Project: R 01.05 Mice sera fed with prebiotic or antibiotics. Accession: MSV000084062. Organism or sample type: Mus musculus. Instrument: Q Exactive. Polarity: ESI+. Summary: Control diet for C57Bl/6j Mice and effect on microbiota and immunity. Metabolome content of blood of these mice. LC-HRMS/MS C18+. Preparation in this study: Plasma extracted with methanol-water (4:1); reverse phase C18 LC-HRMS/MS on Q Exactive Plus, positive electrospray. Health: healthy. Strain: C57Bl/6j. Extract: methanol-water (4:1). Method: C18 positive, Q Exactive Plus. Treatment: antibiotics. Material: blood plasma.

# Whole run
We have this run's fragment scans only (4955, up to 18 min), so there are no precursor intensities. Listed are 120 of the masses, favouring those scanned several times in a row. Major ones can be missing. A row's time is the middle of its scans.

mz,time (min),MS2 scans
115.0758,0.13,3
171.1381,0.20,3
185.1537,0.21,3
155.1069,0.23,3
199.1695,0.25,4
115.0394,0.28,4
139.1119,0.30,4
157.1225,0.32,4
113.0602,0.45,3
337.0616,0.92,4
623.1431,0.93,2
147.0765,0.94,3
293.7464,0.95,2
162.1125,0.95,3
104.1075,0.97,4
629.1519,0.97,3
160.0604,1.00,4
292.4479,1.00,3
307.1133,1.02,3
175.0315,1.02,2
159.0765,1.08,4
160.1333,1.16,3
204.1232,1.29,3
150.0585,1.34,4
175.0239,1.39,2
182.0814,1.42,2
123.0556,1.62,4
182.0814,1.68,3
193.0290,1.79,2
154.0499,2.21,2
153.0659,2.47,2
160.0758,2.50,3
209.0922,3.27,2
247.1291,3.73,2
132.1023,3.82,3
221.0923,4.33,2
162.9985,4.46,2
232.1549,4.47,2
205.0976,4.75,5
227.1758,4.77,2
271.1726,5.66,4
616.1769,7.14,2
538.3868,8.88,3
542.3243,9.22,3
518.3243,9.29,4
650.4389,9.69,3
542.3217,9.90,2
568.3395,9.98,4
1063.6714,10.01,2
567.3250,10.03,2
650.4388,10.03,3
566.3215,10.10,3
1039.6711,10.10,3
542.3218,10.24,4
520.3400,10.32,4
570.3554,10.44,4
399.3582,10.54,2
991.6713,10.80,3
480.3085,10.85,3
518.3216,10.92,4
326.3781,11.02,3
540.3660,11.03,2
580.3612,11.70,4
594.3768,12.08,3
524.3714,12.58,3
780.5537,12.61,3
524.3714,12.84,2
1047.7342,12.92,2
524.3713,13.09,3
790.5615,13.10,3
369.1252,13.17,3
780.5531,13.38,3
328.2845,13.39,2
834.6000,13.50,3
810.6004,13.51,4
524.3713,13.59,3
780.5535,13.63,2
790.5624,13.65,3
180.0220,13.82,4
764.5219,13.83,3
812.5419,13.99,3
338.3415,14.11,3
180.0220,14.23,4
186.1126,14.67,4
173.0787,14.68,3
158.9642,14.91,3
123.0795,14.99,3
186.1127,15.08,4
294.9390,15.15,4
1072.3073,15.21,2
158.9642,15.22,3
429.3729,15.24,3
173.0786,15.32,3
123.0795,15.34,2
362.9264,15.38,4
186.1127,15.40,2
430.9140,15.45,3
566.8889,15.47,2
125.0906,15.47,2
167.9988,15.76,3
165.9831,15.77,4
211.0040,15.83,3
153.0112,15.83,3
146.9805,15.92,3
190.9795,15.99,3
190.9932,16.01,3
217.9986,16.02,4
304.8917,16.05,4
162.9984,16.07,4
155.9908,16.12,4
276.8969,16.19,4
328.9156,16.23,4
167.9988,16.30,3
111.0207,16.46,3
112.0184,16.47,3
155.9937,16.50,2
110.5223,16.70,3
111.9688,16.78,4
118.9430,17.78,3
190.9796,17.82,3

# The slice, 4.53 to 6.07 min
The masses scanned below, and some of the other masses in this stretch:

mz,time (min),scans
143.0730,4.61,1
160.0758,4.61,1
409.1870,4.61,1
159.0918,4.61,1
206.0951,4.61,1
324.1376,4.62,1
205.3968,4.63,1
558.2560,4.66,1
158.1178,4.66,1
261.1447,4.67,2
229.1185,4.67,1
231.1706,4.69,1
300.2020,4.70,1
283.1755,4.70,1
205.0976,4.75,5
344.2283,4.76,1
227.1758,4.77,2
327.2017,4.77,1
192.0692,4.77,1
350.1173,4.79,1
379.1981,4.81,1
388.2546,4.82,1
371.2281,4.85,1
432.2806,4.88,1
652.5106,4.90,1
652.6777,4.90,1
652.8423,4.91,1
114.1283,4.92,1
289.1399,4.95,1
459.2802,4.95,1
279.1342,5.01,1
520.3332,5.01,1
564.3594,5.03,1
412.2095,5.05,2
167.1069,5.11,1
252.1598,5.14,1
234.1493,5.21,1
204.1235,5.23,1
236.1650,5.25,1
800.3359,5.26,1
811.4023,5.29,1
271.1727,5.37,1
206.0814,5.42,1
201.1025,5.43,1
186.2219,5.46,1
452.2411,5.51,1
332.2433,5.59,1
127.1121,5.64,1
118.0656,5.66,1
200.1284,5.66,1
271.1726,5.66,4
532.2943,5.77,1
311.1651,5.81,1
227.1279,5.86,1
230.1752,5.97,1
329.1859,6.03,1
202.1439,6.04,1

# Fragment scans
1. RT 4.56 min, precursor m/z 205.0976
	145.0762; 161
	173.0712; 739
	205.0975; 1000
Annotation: Best ion formula, uncertain: C11H13N2O2+.
Peak assignments:
- 205.0975 C11H13N2O2+ (precursor)
- 173.0712 C10H9N2O+ (CH4O lost)
- 145.0762 C9H9N2+ (C2H4O2 lost)

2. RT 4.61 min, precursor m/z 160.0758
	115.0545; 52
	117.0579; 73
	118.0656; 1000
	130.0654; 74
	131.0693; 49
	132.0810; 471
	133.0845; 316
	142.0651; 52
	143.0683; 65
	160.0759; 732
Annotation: C10H10NO+; most likely C10H9NO as [M+H]+. No structure assigned. Class: Indoles and derivatives.
Peak assignments:
- 160.0759 C10H10NO+ (precursor)
- 142.0651 C10H8N+ (H2O lost)
- 132.0810 C9H10N+ (CO lost)
- 130.0654 C9H8N+ (CH2O lost)
- 118.0656 C8H8N+ (C2H2O lost)
- 115.0545 C9H7+ (CH3NO lost)
Structure candidates for C10H9NO [M+H]+, most likely first:
- Indole-3-acetaldehyde, O=CCc1c[nH]c2ccccc12: 0.29
- none of these: 0.71

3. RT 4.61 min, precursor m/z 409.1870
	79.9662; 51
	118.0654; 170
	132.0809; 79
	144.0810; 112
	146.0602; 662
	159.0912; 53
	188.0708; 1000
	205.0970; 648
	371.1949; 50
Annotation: Composition C22H25N4O4+; not identified further. Class: Indoles and derivatives.
Peak assignments:
- 188.0708 C11H10NO2+
- 146.0602 C9H8NO+
- 144.0810 C10H10N+
- 132.0809 C9H10N+
- 118.0654 C8H8N+

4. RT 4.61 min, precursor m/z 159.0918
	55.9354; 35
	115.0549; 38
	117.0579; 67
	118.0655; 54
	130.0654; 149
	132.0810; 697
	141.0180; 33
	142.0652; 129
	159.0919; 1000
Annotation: C10H11N2+; most likely C10H10N2 as [M+H]+. No structure assigned.
Peak assignments:
- 159.0919 C10H11N2+ (precursor)
- 142.0652 C10H8N+ (NH3 lost)
- 132.0810 C9H10N+ (HCN lost)
- 130.0654 C9H8N+ (CH3N lost)
- 118.0655 C8H8N+ (C2H3N lost)
- 115.0549 C9H7+ (CH4N2 lost)
Structure candidates for C10H10N2 [M+H]+, most likely first:
- 1,2,3,4-tetrahydropyrrolo[2,3-b]indole, c1ccc2c3c([nH]c2c1)NCC3: 0.15
- none of these: 0.85

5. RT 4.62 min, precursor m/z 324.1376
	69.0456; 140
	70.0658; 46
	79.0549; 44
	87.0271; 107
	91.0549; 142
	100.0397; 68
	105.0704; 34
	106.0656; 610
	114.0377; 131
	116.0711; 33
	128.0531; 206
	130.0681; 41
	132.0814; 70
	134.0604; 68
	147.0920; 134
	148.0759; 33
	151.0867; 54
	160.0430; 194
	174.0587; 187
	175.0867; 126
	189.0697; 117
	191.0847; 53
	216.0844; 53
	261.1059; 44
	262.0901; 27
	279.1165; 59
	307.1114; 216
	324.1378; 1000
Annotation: Composition C15H22N3O3S+; not identified further. Class: Carboxylic acids and derivatives.
Peak assignments:
- 324.1378 C15H22N3O3S+ (precursor)
- 307.1114 C15H19N2O3S+ (NH3 lost)
- 279.1165 C14H19N2O2S+ (CH3NO lost)
- 262.0901 C14H16NO2S+ (CH6N2O lost)
- 261.1059 C14H17N2OS+ (CH5NO2 lost)
- 216.0844 C13H14NS+
- 189.0697 C7H13N2O2S+
- 175.0867 C10H11N2O+
- 174.0587 C7H12NO2S+
- 160.0430 C6H10NO2S+
- 151.0867 C8H11N2O+
- 148.0759 C9H10NO+
- 147.0920 C9H11N2+
- 134.0604 C8H8NO+
- 132.0814 C9H10N+
- 128.0531 C6H10NS+
- 116.0711 C5H10NO2+
- 114.0377 C5H8NS+
- 106.0656 C7H8N+
- 105.0704 C8H9+
- 100.0397 C4H6NO2+
- 91.0549 C7H7+
- 87.0271 C4H7S+
- 79.0549 C6H7+
- 70.0658 C4H8N+
- 69.0456 C3H5N2+

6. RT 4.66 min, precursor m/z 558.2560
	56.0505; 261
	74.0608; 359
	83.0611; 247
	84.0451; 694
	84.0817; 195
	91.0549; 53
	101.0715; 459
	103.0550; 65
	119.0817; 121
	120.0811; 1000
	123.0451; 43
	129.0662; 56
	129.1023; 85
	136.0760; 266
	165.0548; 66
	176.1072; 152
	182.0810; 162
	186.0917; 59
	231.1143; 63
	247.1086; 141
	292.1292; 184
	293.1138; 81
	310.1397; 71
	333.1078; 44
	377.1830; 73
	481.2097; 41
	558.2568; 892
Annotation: C27H36N5O8+; most likely C27H35N5O8 as [M+H]+. No structure assigned.
Peak assignments:
- 558.2568 C27H36N5O8+ (precursor)
- 481.2097 C25H29N4O6+ (C2H7NO2 lost)
- 377.1830 C18H25N4O5+
- 293.1138 C14H17N2O5+
- 247.1086 C13H15N2O3+
- 231.1143 C13H15N2O2+
- 186.0917 C12H12NO+
- 182.0810 C7H10N4O2+•
- 176.1072 C11H14NO+
- 165.0548 C9H9O3+
- 136.0760 C8H10NO+
- 129.1023 C6H13N2O+
- 129.0662 C5H9N2O2+
- 123.0451 C7H7O2+
- 120.0811 C8H10N+
- 119.0817 C4H11N2O2+
- 103.0550 C8H7+
- 101.0715 C4H9N2O+
- 91.0549 C7H7+
- 84.0817 C5H10N+
- 84.0451 C4H6NO+
- 83.0611 C4H7N2+
- 74.0608 C3H8NO+
- 56.0505 C3H6N+
Structure candidates for C27H35N5O8 [M+H]+, most likely first:
- CC(O)C(NC(=O)C(N)Cc1ccccc1)C(=O)NC(CCC(N)=O)C(=O)NC(Cc1ccc(O)cc1)C(=O)O (in silico): 0.12
- none of these: 0.88

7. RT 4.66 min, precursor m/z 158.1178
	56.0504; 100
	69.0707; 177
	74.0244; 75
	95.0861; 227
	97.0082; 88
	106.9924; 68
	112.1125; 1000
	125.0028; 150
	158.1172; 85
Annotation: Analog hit: 2-amino-3-hydroxynonanoic acid | CCCCCCC(O)C(N)C(=O)O | [M+H-H2O]+ | delta -14.0157 | -CH2. That gives C8H16NO2+. The formula is firmer than the structure.
Peak assignments:
- 158.1172 C8H16NO2+ (precursor)
- 112.1125 C7H14N+ (CH2O2 lost)
- 95.0861 C7H11+ (CH5NO2 lost)
- 74.0244 C2H4NO2+ (C6H12 lost)
- 69.0707 C5H9+ (C3H7NO2 lost)
- 56.0504 C3H6N+

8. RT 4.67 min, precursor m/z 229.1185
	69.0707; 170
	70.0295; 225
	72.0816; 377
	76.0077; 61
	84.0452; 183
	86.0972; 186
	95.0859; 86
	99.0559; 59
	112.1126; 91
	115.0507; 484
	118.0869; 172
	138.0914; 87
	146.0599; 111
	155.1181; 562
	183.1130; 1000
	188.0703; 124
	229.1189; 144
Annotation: C10H17N2O4+; most likely C10H16N2O4 as [M+H]+. No structure assigned. Class: Carboxylic acids and derivatives.
Peak assignments:
- 229.1189 C10H17N2O4+ (precursor)
- 183.1130 C9H15N2O2+ (CH2O2 lost)
- 155.1181 C8H15N2O+ (C2H2O3 lost)
- 146.0599 C9H8NO+
- 138.0914 C8H12NO+ (C2H5NO3 lost)
- 118.0869 C5H12NO2+
- 115.0507 C4H7N2O2+
- 112.1126 C7H14N+
- 99.0559 C4H7N2O+
- 95.0859 C7H11+
- 86.0972 C5H12N+
- 84.0452 C4H6NO+
- 72.0816 C4H10N+
- 70.0295 C3H4NO+
- 69.0707 C5H9+

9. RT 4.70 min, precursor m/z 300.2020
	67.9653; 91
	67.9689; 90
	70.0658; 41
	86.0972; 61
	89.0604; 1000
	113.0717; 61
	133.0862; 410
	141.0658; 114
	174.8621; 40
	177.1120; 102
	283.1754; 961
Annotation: Hexaethylene glycol, OCCOCCOCCOCCOCCOCCO; C12H26O7, [M+NH4]+. No standard was run. Class: Organooxygen compounds.
Peak assignments:
- 283.1754 C12H27O7+ (NH3 lost)
- 133.0862 C6H13O3+ (*CCOCCOCCO)
- 89.0604 C4H9O2+ (*CCOCCO)
Structure candidates for C12H26O7 [M+NH4]+, most likely first:
- Hexaethylene glycol, OCCOCCOCCOCCOCCOCCO: 0.91
- none of these: 0.09

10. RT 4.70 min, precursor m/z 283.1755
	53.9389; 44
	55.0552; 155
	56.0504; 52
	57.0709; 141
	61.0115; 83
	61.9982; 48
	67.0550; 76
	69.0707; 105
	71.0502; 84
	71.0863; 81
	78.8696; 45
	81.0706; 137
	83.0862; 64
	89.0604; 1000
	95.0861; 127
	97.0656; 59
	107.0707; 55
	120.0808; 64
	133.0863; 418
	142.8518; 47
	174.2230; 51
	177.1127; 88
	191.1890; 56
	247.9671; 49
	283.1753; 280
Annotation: Comes out with scan 9, and together they fit one molecule, C12H26O7, as [M+NH4]+ there and [M+H]+ here. [M+H]+ of C12H26O7, probably Hexaethylene glycol, OCCOCCOCCOCCOCCOCCO. Class: Organooxygen compounds.
Peak assignments:
- 283.1753 C12H27O7+ (precursor)
- 177.1127 C8H17O4+ (*CCOCCOCCOCCO)
- 133.0863 C6H13O3+ (*CCOCCOCCO)
- 107.0707 C4H11O3+ (*OCCOCCO)
- 97.0656 C6H9O+
- 95.0861 C7H11+
- 89.0604 C4H9O2+ (*CCOCCO)
- 83.0862 C6H11+
- 81.0706 C6H9+
- 71.0863 C5H11+
- 71.0502 C4H7O+
- 69.0707 C5H9+
- 67.0550 C5H7+
- 57.0709 C4H9+
- 55.0552 C4H7+
Structure candidates for C12H26O7 [M+H]+, most likely first:
- Hexaethylene glycol, OCCOCCOCCOCCOCCOCCO: 0.89
- none of these: 0.11

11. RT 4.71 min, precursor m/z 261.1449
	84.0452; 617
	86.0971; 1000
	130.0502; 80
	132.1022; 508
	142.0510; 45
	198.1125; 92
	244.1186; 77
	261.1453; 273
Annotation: [M+H]+ of gamma-Glutamylleucine (C11H20N2O5); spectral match. C(=O)(O)C(N)CCC(O)=NC(CC(C)C)C(=O)O Stereochemistry is not determined. Belongs to Organic acids and derivatives > Carboxylic acids and derivatives.
Peak assignments:
- 261.1453 C11H21N2O5+ (precursor)
- 244.1186 C11H18NO5+ (NH3 lost)
- 198.1125 C10H16NO3+ (CH5NO2 lost)
- 142.0510 C6H8NO3+
- 132.1022 C6H14NO2+
- 130.0502 C5H8NO3+
- 86.0971 C5H12N+
- 84.0452 C4H6NO+

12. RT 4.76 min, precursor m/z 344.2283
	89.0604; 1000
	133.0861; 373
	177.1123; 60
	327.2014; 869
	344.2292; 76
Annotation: heptaethylene glycol, OCCOCCOCCOCCOCCOCCOCCO; C14H30O8, [M+NH4]+. No standard was run. Class: Organooxygen compounds.
Peak assignments:
- 344.2292 C14H34NO8+ (precursor)
- 177.1123 C8H17O4+ (*CCOCCOCCOCCO)
- 133.0861 C6H13O3+ (*CCOCCOCCO)
- 89.0604 C4H9O2+ (*CCOCCO)
Structure candidates for C14H30O8 [M+NH4]+, most likely first:
- heptaethylene glycol, OCCOCCOCCOCCOCCOCCOCCO: 0.95
- none of these: 0.05

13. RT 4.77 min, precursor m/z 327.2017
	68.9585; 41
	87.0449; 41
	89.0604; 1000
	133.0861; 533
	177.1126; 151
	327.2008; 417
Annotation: Elutes with scan 12, and the two masses fit one molecule, C14H30O8, as [M+NH4]+ there and [M+H]+ here. heptaethylene glycol, OCCOCCOCCOCCOCCOCCOCCO; C14H30O8, [M+H]+. No standard was run. Class: Organooxygen compounds.
Peak assignments:
- 327.2008 C14H31O8+ (precursor)
- 177.1126 C8H17O4+ (*CCOCCOCCOCCO)
- 133.0861 C6H13O3+ (*CCOCCOCCO)
- 89.0604 C4H9O2+ (*CCOCCO)
- 87.0449 C4H7O2+
Structure candidates for C14H30O8 [M+H]+, most likely first:
- heptaethylene glycol, OCCOCCOCCOCCOCCOCCOCCO: 0.98
- none of these: 0.02

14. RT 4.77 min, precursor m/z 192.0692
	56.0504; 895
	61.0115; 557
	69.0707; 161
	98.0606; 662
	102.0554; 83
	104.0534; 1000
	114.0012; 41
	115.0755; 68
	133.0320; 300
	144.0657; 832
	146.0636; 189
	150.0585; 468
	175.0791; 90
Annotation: Level 2: N-acetyl-dl-methionine | C7H13NO3S | [M+H]+ | CC(=O)NC(CCSC)C(=O)O The isomer CCCC(=O)NC(CS)C(=O)O fits about as well. Compound class: Organic acids and derivatives > Carboxylic acids and derivatives.
Peak assignments:
- 150.0585 C5H12NO2S+ (C2H2O lost)
- 146.0636 C6H12NOS+ (CH2O2 lost)
- 144.0657 C6H10NO3+ (CH4S lost)
- 133.0320 C5H9O2S+ (C2H5NO lost)
- 104.0534 C4H10NS+ (C3H4O3 lost)
- 102.0554 C4H8NO2+ (C3H6OS lost)
- 98.0606 C5H8NO+ (C2H6O2S lost)
- 61.0115 C2H5S+
- 56.0504 C3H6N+

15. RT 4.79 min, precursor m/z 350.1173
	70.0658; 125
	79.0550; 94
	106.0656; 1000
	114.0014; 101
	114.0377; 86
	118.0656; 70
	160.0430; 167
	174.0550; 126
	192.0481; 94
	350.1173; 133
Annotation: C16H19N3O4S, seen as [M+H]+. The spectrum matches Ampicillin, CC1(C)SC2C(N=C(O)C(N)c3ccccc3)C(=O)N2C1C(=O)O (MSI level 2). No standard was run, so an isomer is possible. Class: Lactams.
Peak assignments:
- 350.1173 C16H20N3O4S+ (precursor)
- 192.0481 C10H10NOS+
- 174.0550 C10H8NO2+
- 160.0430 C6H10NO2S+
- 118.0656 C8H8N+
- 114.0377 C5H8NS+
- 114.0014 C4H4NOS+
- 106.0656 C7H8N+ (*C(N)c1ccccc1)
- 79.0550 C6H7+ (*c1ccccc1)
- 70.0658 C4H8N+

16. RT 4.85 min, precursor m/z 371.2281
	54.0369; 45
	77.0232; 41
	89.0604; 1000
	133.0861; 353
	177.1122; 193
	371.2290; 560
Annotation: Octaethylene glycol, OCCOCCOCCOCCOCCOCCOCCOCCO; C16H34O9, [M+H]+. No standard was run. Class: Organooxygen compounds.
Peak assignments:
- 371.2290 C16H35O9+ (precursor)
- 177.1122 C8H17O4+ (*CCOCCOCCOCCO)
- 133.0861 C6H13O3+ (*CCOCCOCCO)
- 89.0604 C4H9O2+ (*CCOCCO)
- 77.0232 C2H5O3+
Structure candidates for C16H34O9 [M+H]+, most likely first:
- Octaethylene glycol, OCCOCCOCCOCCOCCOCCOCCOCCO: 0.91
- none of these: 0.09

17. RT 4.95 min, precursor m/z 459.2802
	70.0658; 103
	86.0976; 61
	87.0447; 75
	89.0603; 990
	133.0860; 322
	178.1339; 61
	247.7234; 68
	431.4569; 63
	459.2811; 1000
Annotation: No annotation.

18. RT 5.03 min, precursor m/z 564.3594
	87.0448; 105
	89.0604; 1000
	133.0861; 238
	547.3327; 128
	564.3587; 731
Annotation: dodecaethylene glycol, OCCOCCOCCOCCOCCOCCOCCOCCOCCOCCOCCOCCO; C24H50O13, [M+NH4]+. No standard was run. Class: Organooxygen compounds.
Peak assignments:
- 564.3587 C24H54NO13+ (precursor)
- 133.0861 C6H13O3+ (*CCOCCOCCO)
- 89.0604 C4H9O2+ (*CCOCCO)
- 87.0448 C4H7O2+
Structure candidates for C24H50O13 [M+NH4]+, most likely first:
- dodecaethylene glycol, OCCOCCOCCOCCOCCOCCOCCOCCOCCOCCOCCOCCO: 0.94
- none of these: 0.06

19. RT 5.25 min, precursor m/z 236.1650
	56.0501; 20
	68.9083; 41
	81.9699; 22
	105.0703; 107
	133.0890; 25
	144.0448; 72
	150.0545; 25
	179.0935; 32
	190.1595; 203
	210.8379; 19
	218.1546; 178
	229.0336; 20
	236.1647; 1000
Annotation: C14H22NO2+; most likely C14H21NO2 as [M+H]+. No structure assigned.
Peak assignments:
- 236.1647 C14H22NO2+ (precursor)
- 218.1546 C14H20NO+ (H2O lost)
- 190.1595 C13H20N+ (CH2O2 lost)
- 133.0890 C9H11N+•
- 105.0703 C8H9+
- 56.0501 C3H6N+

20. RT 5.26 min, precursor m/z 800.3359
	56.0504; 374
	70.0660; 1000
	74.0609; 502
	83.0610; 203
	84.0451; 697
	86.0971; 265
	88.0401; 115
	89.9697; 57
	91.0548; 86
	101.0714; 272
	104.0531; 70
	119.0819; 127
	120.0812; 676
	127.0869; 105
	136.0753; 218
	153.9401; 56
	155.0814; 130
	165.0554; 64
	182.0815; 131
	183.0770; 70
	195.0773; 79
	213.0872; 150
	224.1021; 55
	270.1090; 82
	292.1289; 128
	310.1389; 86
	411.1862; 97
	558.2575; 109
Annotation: Not annotated.

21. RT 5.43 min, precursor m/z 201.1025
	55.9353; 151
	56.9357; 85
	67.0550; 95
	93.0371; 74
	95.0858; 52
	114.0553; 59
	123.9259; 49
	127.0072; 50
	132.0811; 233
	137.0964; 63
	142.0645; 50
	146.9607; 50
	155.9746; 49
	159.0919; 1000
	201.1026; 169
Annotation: Best ion formula, uncertain: C12H13N2O+. This ion alone may not settle the call.
Peak assignments:
- 201.1026 C12H13N2O+ (precursor)
- 159.0919 C10H11N2+ (C2H2O lost)
- 132.0811 C9H10N+ (C3H3NO lost)
- 67.0550 C5H7+

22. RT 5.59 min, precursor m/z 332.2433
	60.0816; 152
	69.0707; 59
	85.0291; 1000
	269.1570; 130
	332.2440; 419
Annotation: Lipid: CAR 10:0;O (C17H33NO5, [M+H]+). Only the carbons, unsaturation and extra oxygens of the chain are known.
Peak assignments:
- 332.2440 C17H34NO5+ (precursor)
- 85.0291 C4H5O2+
- 69.0707 C5H9+
- 60.0816 C3H10N+

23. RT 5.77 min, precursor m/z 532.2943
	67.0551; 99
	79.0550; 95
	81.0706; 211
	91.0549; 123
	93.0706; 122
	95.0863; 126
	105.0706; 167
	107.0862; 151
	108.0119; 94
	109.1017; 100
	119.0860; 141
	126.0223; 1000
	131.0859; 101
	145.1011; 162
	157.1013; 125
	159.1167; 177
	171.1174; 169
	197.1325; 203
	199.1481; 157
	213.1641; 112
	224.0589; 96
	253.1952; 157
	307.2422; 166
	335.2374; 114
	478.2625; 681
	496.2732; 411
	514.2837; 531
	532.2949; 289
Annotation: C26H46NO8S+; most likely C26H45NO8S as [M+H]+. No structure assigned. Class: Steroids and steroid derivatives.
Peak assignments:
- 532.2949 C26H46NO8S+ (precursor)
- 496.2732 C26H42NO6S+ (2 H2O lost)
- 335.2374 C24H31O+
- 224.0589 C7H14NO5S+
- 213.1641 C16H21+
- 199.1481 C15H19+
- 197.1325 C15H17+
- 171.1174 C13H15+
- 159.1167 C12H15+
- 157.1013 C12H13+
- 145.1011 C11H13+
- 131.0859 C10H11+
- 126.0223 C2H8NO3S+
- 119.0860 C9H11+
- 109.1017 C8H13+
- 108.0119 C2H6NO2S+
- 107.0862 C8H11+
- 105.0706 C8H9+
- 95.0863 C7H11+
- 93.0706 C7H9+
- 91.0549 C7H7+
- 81.0706 C6H9+
- 79.0550 C6H7+
- 67.0551 C5H7+
Structure candidates for C26H45NO8S [M+H]+, most likely first:
- CC(CC(O)C(=O)NCCS(=O)(=O)O)C1CCC2C3C(O)CC4CC(O)CCC4(C)C3CC(O)C12C: 0.23
- CC(CC(O)C(=O)NCCS(=O)(=O)O)C1CC(O)C2C3C(O)CC4CC(O)CCC4(C)C3CCC12C: 0.07
- none of these: 0.70

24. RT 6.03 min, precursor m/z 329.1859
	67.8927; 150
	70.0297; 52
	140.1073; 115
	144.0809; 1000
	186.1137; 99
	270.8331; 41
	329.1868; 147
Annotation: C19H25N2O3+; most likely C19H24N2O3 as [M+H]+. No structure assigned.
Peak assignments:
- 329.1868 C19H25N2O3+ (precursor)
- 186.1137 C9H16NO3+
- 144.0809 C10H10N+
- 140.1073 C8H14NO+
- 70.0297 C3H4NO+

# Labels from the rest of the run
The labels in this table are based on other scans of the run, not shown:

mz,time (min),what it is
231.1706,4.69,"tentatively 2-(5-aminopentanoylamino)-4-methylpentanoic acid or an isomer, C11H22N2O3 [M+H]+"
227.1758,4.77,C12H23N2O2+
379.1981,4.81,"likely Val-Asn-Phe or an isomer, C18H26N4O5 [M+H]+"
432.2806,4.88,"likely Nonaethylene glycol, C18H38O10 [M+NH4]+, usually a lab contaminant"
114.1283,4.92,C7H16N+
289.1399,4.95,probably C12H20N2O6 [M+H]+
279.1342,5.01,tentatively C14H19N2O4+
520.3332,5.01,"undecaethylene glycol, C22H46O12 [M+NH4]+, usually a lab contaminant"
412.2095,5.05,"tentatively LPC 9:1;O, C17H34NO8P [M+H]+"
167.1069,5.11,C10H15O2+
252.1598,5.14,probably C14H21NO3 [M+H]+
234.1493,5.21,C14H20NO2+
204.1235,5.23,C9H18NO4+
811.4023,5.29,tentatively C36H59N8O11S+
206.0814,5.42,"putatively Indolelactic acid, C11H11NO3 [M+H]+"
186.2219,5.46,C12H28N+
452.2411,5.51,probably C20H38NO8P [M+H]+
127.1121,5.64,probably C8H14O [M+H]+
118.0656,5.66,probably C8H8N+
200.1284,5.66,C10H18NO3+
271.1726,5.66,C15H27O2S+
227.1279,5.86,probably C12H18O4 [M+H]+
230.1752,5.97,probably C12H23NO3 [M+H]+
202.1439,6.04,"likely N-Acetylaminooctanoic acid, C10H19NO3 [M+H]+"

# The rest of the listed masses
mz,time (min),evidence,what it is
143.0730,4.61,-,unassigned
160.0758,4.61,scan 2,probably C10H9NO [M+H]+
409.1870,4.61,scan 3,C22H25N4O4+
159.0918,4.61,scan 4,probably C10H10N2 [M+H]+
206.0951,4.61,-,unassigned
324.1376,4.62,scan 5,C15H22N3O3S+
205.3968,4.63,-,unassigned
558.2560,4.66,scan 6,probably C27H35N5O8 [M+H]+
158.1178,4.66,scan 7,C8H16NO2+
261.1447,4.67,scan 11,"putatively gamma-Glutamylleucine or an isomer, C11H20N2O5 [M+H]+"
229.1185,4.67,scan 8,probably C10H16N2O4 [M+H]+
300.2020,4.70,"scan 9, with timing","probably [M+NH4]+ of the molecule that gives 283.1755 (likely Hexaethylene glycol), usually a lab contaminant"
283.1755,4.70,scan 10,"likely Hexaethylene glycol, C12H26O7 [M+H]+, usually a lab contaminant"
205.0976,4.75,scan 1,tentatively C11H13N2O2+
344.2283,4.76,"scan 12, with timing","probably [M+NH4]+ of the molecule that gives 327.2017 (heptaethylene glycol), usually a lab contaminant"
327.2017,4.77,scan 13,"heptaethylene glycol, C14H30O8 [M+H]+, usually a lab contaminant"
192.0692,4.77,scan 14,"putatively N-acetyl-dl-methionine or an isomer, C7H13NO3S [M+H]+"
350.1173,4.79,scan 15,"putatively Ampicillin, C16H19N3O4S [M+H]+"
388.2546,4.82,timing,"probably [M+NH4]+ of the molecule that gives 371.2281 (Octaethylene glycol), usually a lab contaminant"
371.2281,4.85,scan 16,"Octaethylene glycol, C16H34O9 [M+H]+, usually a lab contaminant"
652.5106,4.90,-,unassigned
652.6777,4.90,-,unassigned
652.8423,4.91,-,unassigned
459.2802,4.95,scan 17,unassigned
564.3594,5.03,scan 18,"dodecaethylene glycol, C24H50O13 [M+NH4]+, usually a lab contaminant"
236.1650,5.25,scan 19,probably C14H21NO2 [M+H]+
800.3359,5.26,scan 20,unassigned
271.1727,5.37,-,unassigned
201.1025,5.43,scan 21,tentatively C12H13N2O+
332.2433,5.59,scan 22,"CAR 10:0;O, C17H33NO5 [M+H]+"
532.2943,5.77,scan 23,probably C26H45NO8S [M+H]+
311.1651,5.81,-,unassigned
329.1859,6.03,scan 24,probably C19H24N2O3 [M+H]+

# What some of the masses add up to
- At 4.70 min, 2 masses probably come from one molecule, likely Hexaethylene glycol (C12H26O7), usually a lab contaminant: 283.1755 [M+H]+ and 300.2020 [M+NH4]+.
- At 4.77 min, 2 masses probably come from one molecule, heptaethylene glycol (C14H30O8), usually a lab contaminant: 327.2017 [M+H]+ and 344.2283 [M+NH4]+.
- At 4.85 min, 2 masses probably come from one molecule, Octaethylene glycol (C16H34O9), usually a lab contaminant: 371.2281 [M+H]+ and 388.2546 [M+NH4]+.